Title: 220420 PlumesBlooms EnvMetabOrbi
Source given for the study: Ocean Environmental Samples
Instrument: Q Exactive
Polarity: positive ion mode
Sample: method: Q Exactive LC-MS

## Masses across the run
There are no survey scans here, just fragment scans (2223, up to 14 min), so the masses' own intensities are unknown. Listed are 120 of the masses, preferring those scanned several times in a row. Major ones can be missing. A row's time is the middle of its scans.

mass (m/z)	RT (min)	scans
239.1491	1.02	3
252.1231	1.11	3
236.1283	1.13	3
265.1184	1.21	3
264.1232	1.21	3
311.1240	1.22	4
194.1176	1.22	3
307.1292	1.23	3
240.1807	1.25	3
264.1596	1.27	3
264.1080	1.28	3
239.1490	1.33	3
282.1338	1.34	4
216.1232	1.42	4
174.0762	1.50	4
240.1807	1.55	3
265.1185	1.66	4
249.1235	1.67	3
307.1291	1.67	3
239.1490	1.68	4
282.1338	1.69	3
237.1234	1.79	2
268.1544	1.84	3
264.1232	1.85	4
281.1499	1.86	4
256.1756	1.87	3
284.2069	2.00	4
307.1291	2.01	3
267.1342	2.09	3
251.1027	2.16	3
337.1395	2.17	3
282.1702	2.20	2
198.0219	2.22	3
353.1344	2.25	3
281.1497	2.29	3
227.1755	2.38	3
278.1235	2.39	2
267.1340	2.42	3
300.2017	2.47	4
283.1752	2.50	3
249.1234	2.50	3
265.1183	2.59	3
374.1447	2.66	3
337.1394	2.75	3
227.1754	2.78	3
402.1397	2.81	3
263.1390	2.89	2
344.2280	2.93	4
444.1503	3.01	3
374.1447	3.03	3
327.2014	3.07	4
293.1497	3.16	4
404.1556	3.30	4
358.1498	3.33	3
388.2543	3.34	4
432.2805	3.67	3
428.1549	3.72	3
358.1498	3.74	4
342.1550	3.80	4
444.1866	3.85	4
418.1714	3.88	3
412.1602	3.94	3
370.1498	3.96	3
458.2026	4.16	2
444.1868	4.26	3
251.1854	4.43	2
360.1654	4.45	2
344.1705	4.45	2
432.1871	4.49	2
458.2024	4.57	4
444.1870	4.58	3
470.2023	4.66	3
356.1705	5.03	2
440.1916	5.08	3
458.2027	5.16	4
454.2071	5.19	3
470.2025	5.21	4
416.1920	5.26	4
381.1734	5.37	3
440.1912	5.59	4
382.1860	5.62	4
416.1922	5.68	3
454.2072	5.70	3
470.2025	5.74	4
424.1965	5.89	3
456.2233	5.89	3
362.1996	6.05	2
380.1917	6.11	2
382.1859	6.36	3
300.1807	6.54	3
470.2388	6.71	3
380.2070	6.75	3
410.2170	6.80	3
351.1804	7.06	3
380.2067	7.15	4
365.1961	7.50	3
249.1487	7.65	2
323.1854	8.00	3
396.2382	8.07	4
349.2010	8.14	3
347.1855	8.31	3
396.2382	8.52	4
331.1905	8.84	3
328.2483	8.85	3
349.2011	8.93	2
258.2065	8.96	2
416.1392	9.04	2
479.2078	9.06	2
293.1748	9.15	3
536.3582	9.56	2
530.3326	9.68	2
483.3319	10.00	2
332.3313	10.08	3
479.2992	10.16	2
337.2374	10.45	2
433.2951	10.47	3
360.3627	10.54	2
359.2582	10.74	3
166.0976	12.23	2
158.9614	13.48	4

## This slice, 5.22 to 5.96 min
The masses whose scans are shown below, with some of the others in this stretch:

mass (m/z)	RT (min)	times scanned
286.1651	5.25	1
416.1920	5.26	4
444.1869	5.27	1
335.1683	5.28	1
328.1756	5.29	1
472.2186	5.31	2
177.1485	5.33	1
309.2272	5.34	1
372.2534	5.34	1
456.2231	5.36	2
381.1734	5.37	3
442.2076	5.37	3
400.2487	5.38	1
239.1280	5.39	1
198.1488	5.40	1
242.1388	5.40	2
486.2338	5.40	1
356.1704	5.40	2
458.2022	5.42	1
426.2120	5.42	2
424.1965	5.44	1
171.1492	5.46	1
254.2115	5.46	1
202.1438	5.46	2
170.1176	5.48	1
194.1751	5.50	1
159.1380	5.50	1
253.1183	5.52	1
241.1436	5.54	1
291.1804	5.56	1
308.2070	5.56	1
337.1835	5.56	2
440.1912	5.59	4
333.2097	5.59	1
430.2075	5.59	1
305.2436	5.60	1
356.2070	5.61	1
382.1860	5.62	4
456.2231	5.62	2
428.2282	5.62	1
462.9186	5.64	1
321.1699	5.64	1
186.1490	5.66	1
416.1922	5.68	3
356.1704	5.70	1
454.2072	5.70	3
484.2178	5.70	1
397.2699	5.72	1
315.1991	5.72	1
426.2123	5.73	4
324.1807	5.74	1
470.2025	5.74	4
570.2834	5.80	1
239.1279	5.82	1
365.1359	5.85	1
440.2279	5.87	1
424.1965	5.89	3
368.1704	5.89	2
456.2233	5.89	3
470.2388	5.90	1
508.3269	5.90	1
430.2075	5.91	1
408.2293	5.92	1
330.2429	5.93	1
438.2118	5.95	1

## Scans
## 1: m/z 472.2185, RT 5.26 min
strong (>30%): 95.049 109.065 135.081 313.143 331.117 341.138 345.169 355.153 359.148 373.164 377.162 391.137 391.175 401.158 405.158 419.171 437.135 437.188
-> C22H34NO10+; most likely C22H30O10 as [M+NH4]+. No structure assigned.
Peak formulas, by exact mass: m/z 95.049 C6H7O+; m/z 109.065 C7H9O+; m/z 313.143 C19H21O4+; m/z 341.138 C20H21O5+; m/z 345.169 C20H25O5+; m/z 359.148 C20H23O6+; m/z 373.164 C21H25O6+; m/z 391.175 C21H27O7+; m/z 419.171 C22H27O8+ loss of 2 H2O + NH3

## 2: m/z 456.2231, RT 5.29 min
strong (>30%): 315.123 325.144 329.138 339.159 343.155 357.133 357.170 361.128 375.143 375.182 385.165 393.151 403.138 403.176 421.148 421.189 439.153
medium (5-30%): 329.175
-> C22H34NO9+; most likely C22H30O9 as [M+NH4]+. No structure assigned.
Peak formulas, by exact mass: m/z 325.144 C20H21O4+; m/z 329.138 C19H21O5+; m/z 329.175 C20H25O4+; m/z 339.159 C21H23O4+; m/z 343.155 C20H23O5+; m/z 357.133 C20H21O6+; m/z 357.170 C21H25O5+; m/z 361.128 C19H21O7+; m/z 375.143 C20H23O7+; m/z 385.165 C22H25O6+; m/z 403.176 C22H27O7+ loss of 2 H2O + NH3

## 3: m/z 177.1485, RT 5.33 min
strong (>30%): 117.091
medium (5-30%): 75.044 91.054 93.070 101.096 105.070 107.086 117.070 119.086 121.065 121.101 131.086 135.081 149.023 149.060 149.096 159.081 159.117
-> C9H21O3+; most likely C9H20O3 as [M+H]+. No structure assigned.

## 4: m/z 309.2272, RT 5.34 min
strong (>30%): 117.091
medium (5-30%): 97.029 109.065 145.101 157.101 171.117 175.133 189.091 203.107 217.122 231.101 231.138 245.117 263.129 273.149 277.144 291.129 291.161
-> C15H33O6+; most likely C15H32O6 as [M+H]+. No structure assigned.

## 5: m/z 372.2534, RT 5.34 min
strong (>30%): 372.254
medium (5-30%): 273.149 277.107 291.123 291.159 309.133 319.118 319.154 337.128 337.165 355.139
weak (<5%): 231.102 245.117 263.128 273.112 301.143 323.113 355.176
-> No confident match or formula.

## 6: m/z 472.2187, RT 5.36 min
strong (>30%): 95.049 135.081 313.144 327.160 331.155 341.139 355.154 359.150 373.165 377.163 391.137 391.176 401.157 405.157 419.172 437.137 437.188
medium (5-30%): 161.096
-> C22H34NO10+; most likely C22H30O10 as [M+NH4]+. No structure assigned.
Peak formulas, by exact mass: m/z 95.049 C6H7O+; m/z 161.096 C11H13O+; m/z 313.144 C19H21O4+; m/z 327.160 C20H23O4+; m/z 331.155 C19H23O5+; m/z 341.139 C20H21O5+; m/z 355.154 C21H23O5+; m/z 359.150 C20H23O6+; m/z 373.165 C21H25O6+; m/z 391.176 C21H27O7+

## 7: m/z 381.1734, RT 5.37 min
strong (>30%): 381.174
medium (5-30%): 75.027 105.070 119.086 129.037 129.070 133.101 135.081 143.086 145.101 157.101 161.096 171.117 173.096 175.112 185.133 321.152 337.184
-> Losses from the precursor: CO2 to 337.184, C2H4O2 to 321.152. Candidate ion formulas, none certain: C20H29O5S+ 0.87. If C20H29O5S+: assigned ions: 337.184 C19H29O3S+, 321.152 C18H25O3S+, 185.133 C14H17+, 175.112 C12H15O+, 173.096 C12H13O+, 171.117 C13H15+, 161.096 C11H13O+, 157.101 C12H13+, 143.086 C11H11+, 129.070 C10H9+, 129.037 C6H9OS+, 119.086 C9H11+, 105.070 C8H9+, 75.027 C3H7S+.

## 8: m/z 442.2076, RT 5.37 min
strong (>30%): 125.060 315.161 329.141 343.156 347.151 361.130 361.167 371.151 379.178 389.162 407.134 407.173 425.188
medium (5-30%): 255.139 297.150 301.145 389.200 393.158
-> The ion is C21H32NO9+. A better scan would help confirm this.

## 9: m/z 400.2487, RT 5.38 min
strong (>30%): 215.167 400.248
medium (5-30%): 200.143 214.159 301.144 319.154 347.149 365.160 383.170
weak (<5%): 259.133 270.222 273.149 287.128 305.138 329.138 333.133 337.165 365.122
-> Tentative composition C24H34NO4+.
Peak formulas, by exact mass: m/z 200.143 C14H18N+; m/z 214.159 C15H20N+ loss of C9H14O4; m/z 215.167 C15H21N+•; m/z 259.133 C16H19O3+ loss of C8H15NO; m/z 270.222 C19H28N+ loss of C5H6O4; m/z 273.149 C17H21O3+ loss of C7H13NO; m/z 287.128 C17H19O4+ loss of C7H15N; m/z 301.144 C18H21O4+ loss of C6H13N; m/z 400.248 precursor

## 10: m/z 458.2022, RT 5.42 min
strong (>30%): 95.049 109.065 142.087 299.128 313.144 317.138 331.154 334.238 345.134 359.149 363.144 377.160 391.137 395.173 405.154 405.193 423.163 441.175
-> The ion is C21H32NO10+.
Peak formulas, by exact mass: m/z 95.049 C6H7O+; m/z 109.065 C7H9O+; m/z 299.128 C18H19O4+; m/z 313.144 C19H21O4+; m/z 317.138 C18H21O5+; m/z 331.154 C19H23O5+; m/z 345.134 C19H21O6+; m/z 359.149 C20H23O6+; m/z 363.144 C19H23O7+; m/z 377.160 C20H25O7+; m/z 405.154 C21H25O8+ loss of 2 H2O + NH3; m/z 441.175 C21H29O10+ loss of NH3

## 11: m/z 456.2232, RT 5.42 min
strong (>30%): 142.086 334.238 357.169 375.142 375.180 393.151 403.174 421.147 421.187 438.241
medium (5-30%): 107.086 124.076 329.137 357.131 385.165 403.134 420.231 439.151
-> The ion is C22H34NO9+.

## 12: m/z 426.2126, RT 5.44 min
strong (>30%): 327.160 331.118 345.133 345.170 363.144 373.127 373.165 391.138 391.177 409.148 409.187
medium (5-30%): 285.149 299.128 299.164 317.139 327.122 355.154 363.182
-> C21H32NO8+; most likely C21H28O8 as [M+NH4]+. No structure assigned.
Peak formulas, by exact mass: m/z 285.149 C18H21O3+; m/z 299.128 C18H19O4+; m/z 299.164 C19H23O3+; m/z 317.139 C18H21O5+; m/z 327.122 C19H19O5+; m/z 327.160 C20H23O4+; m/z 331.118 C18H19O6+; m/z 345.133 C19H21O6+; m/z 345.170 C20H25O5+; m/z 355.154 C21H23O5+; m/z 363.144 C19H23O7+; m/z 363.182 C20H27O6+ loss of CH5NO2; m/z 373.165 C21H25O6+ loss of 2 H2O + NH3

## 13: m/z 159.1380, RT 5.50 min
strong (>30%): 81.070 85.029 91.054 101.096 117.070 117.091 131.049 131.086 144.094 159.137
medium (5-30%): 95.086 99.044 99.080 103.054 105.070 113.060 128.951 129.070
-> C9H19O2+; most likely C9H18O2 as [M+H]+. No structure assigned.

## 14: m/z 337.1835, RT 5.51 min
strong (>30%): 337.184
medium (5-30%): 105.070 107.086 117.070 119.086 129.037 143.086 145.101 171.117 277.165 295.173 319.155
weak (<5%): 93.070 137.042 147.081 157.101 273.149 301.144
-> Tentative composition C19H29O3S+. A better scan would help confirm this.
Peak formulas, by exact mass: m/z 93.070 C7H9+; m/z 105.070 C8H9+; m/z 107.086 C8H11+; m/z 117.070 C9H9+; m/z 119.086 C9H11+; m/z 129.037 C6H9OS+; m/z 137.042 C8H9S+; m/z 143.086 C11H11+ loss of C8H18O3S; m/z 147.081 C10H11O+ loss of C9H18O2S; m/z 157.101 C12H13+ loss of C7H16O3S; m/z 171.117 C13H15+ loss of C6H14O3S; m/z 273.149 C17H21O3+; m/z 295.173 C17H27O2S+ loss of C2H2O; m/z 337.184 precursor

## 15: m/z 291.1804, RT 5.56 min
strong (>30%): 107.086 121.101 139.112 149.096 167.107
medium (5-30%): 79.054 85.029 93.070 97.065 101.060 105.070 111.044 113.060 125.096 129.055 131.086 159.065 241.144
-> C14H27O6+; most likely C14H26O6 as [M+H]+. No structure assigned.
Peak formulas, by exact mass: m/z 79.054 C6H7+; m/z 85.029 C4H5O2+; m/z 93.070 C7H9+; m/z 97.065 C6H9O+ loss of C8H18O5; m/z 101.060 C5H9O2+ loss of C9H18O4; m/z 105.070 C8H9+; m/z 107.086 C8H11+; m/z 111.044 C6H7O2+; m/z 113.060 C6H9O2+ loss of C8H18O4; m/z 125.096 C8H13O+ loss of C6H14O5; m/z 129.055 C6H9O3+ loss of C8H18O3; m/z 131.086 C10H11+; m/z 139.112 C9H15O+ loss of C5H12O5; m/z 149.096 C10H13O+; m/z 159.065 C7H11O4+ loss of C7H16O2; m/z 241.144 C13H21O4+

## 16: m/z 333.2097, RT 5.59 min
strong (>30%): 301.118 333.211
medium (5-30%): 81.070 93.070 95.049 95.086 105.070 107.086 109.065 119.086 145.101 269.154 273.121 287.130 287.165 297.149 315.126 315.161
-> Small ions: 119.086 C9H11+, 109.065 C7H9O+, 107.086 C8H11+, 105.070 C8H9+, 95.086 C7H11+, 95.049 C6H7O+, 93.070 C7H9+, 81.070 C6H9+.

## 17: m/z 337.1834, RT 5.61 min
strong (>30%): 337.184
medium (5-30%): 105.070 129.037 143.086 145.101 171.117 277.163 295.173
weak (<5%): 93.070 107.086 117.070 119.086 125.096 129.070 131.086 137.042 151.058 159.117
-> Tentative composition C19H29O3S+. A better scan would help confirm this.
Peak formulas, by exact mass: m/z 93.070 C7H9+; m/z 105.070 C8H9+; m/z 107.086 C8H11+; m/z 117.070 C9H9+; m/z 119.086 C9H11+; m/z 125.096 C8H13O+; m/z 129.037 C6H9OS+; m/z 129.070 C10H9+; m/z 131.086 C10H11+; m/z 137.042 C8H9S+; m/z 143.086 C11H11+ loss of C8H18O3S; m/z 151.058 C9H11S+ loss of C10H18O3; m/z 171.117 C13H15+ loss of C6H14O3S; m/z 277.163 C17H25OS+ loss of C2H4O2; m/z 295.173 C17H27O2S+ loss of C2H2O; m/z 337.184 precursor

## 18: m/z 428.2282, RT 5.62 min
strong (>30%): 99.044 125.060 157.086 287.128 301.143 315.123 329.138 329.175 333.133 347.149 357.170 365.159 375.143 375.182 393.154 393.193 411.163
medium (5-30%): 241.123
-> C21H34NO8+; most likely C21H30O8 as [M+NH4]+. No structure assigned.
Peak formulas, by exact mass: m/z 99.044 C5H7O2+; m/z 125.060 C7H9O2+; m/z 157.086 C8H13O3+; m/z 301.143 C18H21O4+; m/z 315.123 C18H19O5+; m/z 329.138 C19H21O5+; m/z 329.175 C20H25O4+; m/z 333.133 C18H21O6+; m/z 347.149 C19H23O6+; m/z 357.170 C21H25O5+; m/z 365.159 C19H25O7+; m/z 375.182 C21H27O6+ loss of 2 H2O + NH3

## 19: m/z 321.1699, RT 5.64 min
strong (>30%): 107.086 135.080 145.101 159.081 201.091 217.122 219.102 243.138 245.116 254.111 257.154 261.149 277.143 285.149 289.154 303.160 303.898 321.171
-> Tentative composition C18H25O5+.
Peak formulas, by exact mass: m/z 107.086 C8H11+; m/z 159.081 C11H11O+ loss of C7H14O4; m/z 201.091 C13H13O2+ loss of C5H12O3; m/z 217.122 C14H17O2+ loss of C4H8O3; m/z 219.102 C13H15O3+ loss of C5H10O2; m/z 243.138 C16H19O2+ loss of C2H6O3; m/z 257.154 C17H21O2+ loss of CH2O2 + H2O; m/z 261.149 C16H21O3+ loss of C2H4O2; m/z 277.143 C16H21O4+ loss of C2H4O; m/z 285.149 C18H21O3+ loss of 2 H2O; m/z 303.160 C18H23O4+ loss of H2O; m/z 321.171 precursor

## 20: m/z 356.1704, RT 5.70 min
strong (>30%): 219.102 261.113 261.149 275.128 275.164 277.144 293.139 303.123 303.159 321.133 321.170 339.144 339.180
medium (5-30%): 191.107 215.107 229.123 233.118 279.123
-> The ion is C17H26NO7+.
Peak formulas, by exact mass: m/z 191.107 C12H15O2+ loss of C5H11NO5; m/z 215.107 C14H15O2+; m/z 219.102 C13H15O3+ loss of C4H11NO4; m/z 229.123 C15H17O2+; m/z 233.118 C14H17O3+ loss of C3H9NO4; m/z 261.113 C15H17O4+; m/z 261.149 C16H21O3+ loss of CH5NO4; m/z 275.128 C16H19O4+; m/z 277.144 C16H21O4+ loss of CH5NO3; m/z 279.123 C15H19O5+ loss of C2H7NO2; m/z 293.139 C16H21O5+ loss of CH5NO2; m/z 303.123 C17H19O5+ loss of 2 H2O + NH3; m/z 321.133 C17H21O6+ loss of H2O + NH3; m/z 339.144 C17H23O7+ loss of NH3

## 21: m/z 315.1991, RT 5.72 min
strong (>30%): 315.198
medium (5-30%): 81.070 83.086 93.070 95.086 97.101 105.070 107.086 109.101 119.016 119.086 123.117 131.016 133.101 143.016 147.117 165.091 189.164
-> Small ions: 123.117 C9H15+, 109.101 C8H13+, 107.086 C8H11+, 105.070 C8H9+, 97.101 C7H13+, 95.086 C7H11+, 93.070 C7H9+, 83.086 C6H11+, 81.070 C6H9+. Candidate ion formulas, none certain: C17H31O3S+ 0.40.

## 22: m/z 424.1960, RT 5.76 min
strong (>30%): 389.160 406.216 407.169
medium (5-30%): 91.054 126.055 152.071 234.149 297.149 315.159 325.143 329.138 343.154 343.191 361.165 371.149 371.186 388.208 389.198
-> The ion is C21H30NO8+.
Peak formulas, by exact mass: m/z 91.054 C7H7+; m/z 152.071 C8H10NO2+; m/z 234.149 C14H20NO2+ loss of C7H10O6; m/z 297.149 C19H21O3+; m/z 315.159 C19H23O4+ loss of C2H7NO4; m/z 325.143 C20H21O4+; m/z 329.138 C19H21O5+; m/z 343.154 C20H23O5+; m/z 361.165 C20H25O6+ loss of CH5NO2; m/z 371.149 C21H23O6+ loss of 2 H2O + NH3; m/z 389.160 C21H25O7+ loss of H2O + NH3; m/z 407.169 C21H27O8+ loss of NH3

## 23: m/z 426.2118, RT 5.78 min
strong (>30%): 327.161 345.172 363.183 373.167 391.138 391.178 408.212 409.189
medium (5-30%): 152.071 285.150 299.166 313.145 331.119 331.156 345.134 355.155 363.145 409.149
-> The ion is C21H32NO8+. A better scan would help confirm this.

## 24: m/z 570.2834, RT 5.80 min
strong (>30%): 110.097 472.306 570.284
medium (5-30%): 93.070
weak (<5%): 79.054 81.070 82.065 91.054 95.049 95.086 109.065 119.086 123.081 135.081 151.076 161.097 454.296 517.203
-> Losses from the precursor: H3PO4 to 472.306. Small ions: 110.097 C7H12N+, 93.070 C7H9+. Candidate ion formulas, none certain: C28H45NO9P+ 0.45.

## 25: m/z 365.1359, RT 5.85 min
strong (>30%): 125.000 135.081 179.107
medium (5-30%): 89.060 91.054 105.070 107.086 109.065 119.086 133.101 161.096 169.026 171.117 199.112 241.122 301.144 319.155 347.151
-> Tentative composition C20H22NaO5+. This spectrum alone may not be enough to confirm it.
Peak formulas, by exact mass: m/z 91.054 C7H7+; m/z 105.070 C8H9+; m/z 107.086 C8H11+; m/z 109.065 C7H9O+; m/z 119.086 C9H11+; m/z 161.096 C11H13O+; m/z 169.026 C9H6NaO2+ loss of C11H16O3; m/z 171.117 C13H15+ loss of C7H7NaO5; m/z 179.107 C11H15O2+ loss of C9H7NaO3; m/z 199.112 C14H15O+ loss of C6H7NaO4; m/z 241.122 C16H17O2+ loss of C4H5NaO3; m/z 301.144 C18H21O4+ loss of C2HNaO

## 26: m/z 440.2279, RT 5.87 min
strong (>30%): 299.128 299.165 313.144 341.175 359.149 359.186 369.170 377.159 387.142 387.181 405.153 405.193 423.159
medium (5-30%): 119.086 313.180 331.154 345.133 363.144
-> C22H34NO8+; most likely C22H30O8 as [M+NH4]+. No structure assigned.
Peak formulas, by exact mass: m/z 119.086 C9H11+; m/z 299.165 C19H23O3+; m/z 313.144 C19H21O4+; m/z 313.180 C20H25O3+; m/z 331.154 C19H23O5+; m/z 341.175 C21H25O4+; m/z 345.133 C19H21O6+; m/z 359.149 C20H23O6+; m/z 359.186 C21H27O5+; m/z 363.144 C19H23O7+; m/z 369.170 C22H25O5+; m/z 377.159 C20H25O7+; m/z 387.181 C22H27O6+ loss of 2 H2O + NH3

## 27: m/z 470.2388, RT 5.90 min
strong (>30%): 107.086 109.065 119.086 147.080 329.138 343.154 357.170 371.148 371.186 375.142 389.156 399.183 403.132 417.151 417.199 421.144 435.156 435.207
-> The ion is C23H36NO9+.
Peak formulas, by exact mass: m/z 107.086 C8H11+; m/z 109.065 C7H9O+; m/z 119.086 C9H11+; m/z 147.080 C10H11O+; m/z 343.154 C20H23O5+; m/z 357.170 C21H25O5+; m/z 371.148 C21H23O6+; m/z 371.186 C22H27O5+; m/z 417.199 C19H31NO9+•

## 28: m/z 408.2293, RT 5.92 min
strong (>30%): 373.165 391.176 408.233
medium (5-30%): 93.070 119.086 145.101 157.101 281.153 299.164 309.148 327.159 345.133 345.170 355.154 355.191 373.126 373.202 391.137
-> Small ions: 157.101 C12H13+, 119.086 C9H11+, 93.070 C7H9+.

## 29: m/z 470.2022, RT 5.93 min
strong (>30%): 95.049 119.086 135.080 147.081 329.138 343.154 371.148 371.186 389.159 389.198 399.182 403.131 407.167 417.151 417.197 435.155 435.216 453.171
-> C22H32NO10+; most likely C22H28O10 as [M+NH4]+. No structure assigned.
Peak formulas, by exact mass: m/z 95.049 C6H7O+; m/z 119.086 C9H11+; m/z 147.081 C10H11O+; m/z 329.138 C19H21O5+; m/z 343.154 C20H23O5+; m/z 371.148 C21H23O6+

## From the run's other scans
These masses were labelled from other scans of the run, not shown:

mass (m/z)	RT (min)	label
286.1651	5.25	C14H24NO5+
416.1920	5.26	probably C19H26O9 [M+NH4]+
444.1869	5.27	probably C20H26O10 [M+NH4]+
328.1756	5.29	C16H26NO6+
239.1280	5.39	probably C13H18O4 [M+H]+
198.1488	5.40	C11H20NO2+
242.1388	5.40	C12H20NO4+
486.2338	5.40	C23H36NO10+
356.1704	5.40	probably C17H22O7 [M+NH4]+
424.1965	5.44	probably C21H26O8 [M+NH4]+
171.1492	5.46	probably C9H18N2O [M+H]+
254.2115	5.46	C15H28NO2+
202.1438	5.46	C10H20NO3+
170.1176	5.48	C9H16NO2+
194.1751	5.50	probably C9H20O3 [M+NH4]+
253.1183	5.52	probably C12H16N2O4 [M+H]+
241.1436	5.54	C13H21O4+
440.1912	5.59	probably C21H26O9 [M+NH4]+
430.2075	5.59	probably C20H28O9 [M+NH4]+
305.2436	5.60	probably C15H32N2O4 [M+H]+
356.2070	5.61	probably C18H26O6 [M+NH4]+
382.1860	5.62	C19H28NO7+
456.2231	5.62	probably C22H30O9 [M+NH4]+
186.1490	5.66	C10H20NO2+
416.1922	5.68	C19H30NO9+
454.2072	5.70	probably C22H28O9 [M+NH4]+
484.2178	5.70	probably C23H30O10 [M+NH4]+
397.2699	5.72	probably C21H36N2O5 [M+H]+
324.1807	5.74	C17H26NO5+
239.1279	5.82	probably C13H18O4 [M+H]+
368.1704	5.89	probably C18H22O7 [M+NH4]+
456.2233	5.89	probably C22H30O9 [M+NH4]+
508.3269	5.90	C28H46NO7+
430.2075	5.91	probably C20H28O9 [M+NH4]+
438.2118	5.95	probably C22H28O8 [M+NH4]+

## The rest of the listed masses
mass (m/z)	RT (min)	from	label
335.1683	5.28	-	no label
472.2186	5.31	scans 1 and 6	probably C22H30O10 [M+NH4]+
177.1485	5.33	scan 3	probably C9H20O3 [M+H]+
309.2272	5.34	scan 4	probably C15H32O6 [M+H]+
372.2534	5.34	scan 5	no label
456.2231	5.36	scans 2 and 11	probably C22H30O9 [M+NH4]+
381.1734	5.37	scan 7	no label
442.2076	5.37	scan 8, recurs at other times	probably C21H32NO9+ (perhaps background, or a peak's tail)
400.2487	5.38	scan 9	tentatively C24H34NO4+
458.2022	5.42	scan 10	C21H32NO10+
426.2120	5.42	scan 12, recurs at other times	probably C21H28O8 [M+NH4]+ (perhaps background, or a peak's tail)
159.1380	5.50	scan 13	probably C9H18O2 [M+H]+
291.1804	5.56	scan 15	probably C14H26O6 [M+H]+
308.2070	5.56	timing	probably [M+NH4]+ of the molecule that gives 291.1804 (C14H26O6)
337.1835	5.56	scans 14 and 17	tentatively C19H29O3S+
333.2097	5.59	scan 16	no label
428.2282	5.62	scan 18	probably C21H30O8 [M+NH4]+
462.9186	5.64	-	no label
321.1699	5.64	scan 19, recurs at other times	tentatively C18H25O5+ (perhaps background, or a peak's tail)
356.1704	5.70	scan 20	C17H26NO7+
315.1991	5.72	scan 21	no label
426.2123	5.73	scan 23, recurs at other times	probably C21H32NO8+ (perhaps background, or a peak's tail)
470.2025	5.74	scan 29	probably C22H28O10 [M+NH4]+
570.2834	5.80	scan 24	no label
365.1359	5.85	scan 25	tentatively C20H22NaO5+
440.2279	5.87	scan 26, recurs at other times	probably C22H30O8 [M+NH4]+ (perhaps background, or a peak's tail)
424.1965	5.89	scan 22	C21H30NO8+
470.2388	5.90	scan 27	C23H36NO9+
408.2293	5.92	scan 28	no label
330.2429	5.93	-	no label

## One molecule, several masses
- At 5.56 min, 2 masses probably come from one molecule, C14H26O6: 291.1804 [M+H]+ and 308.2070 [M+NH4]+.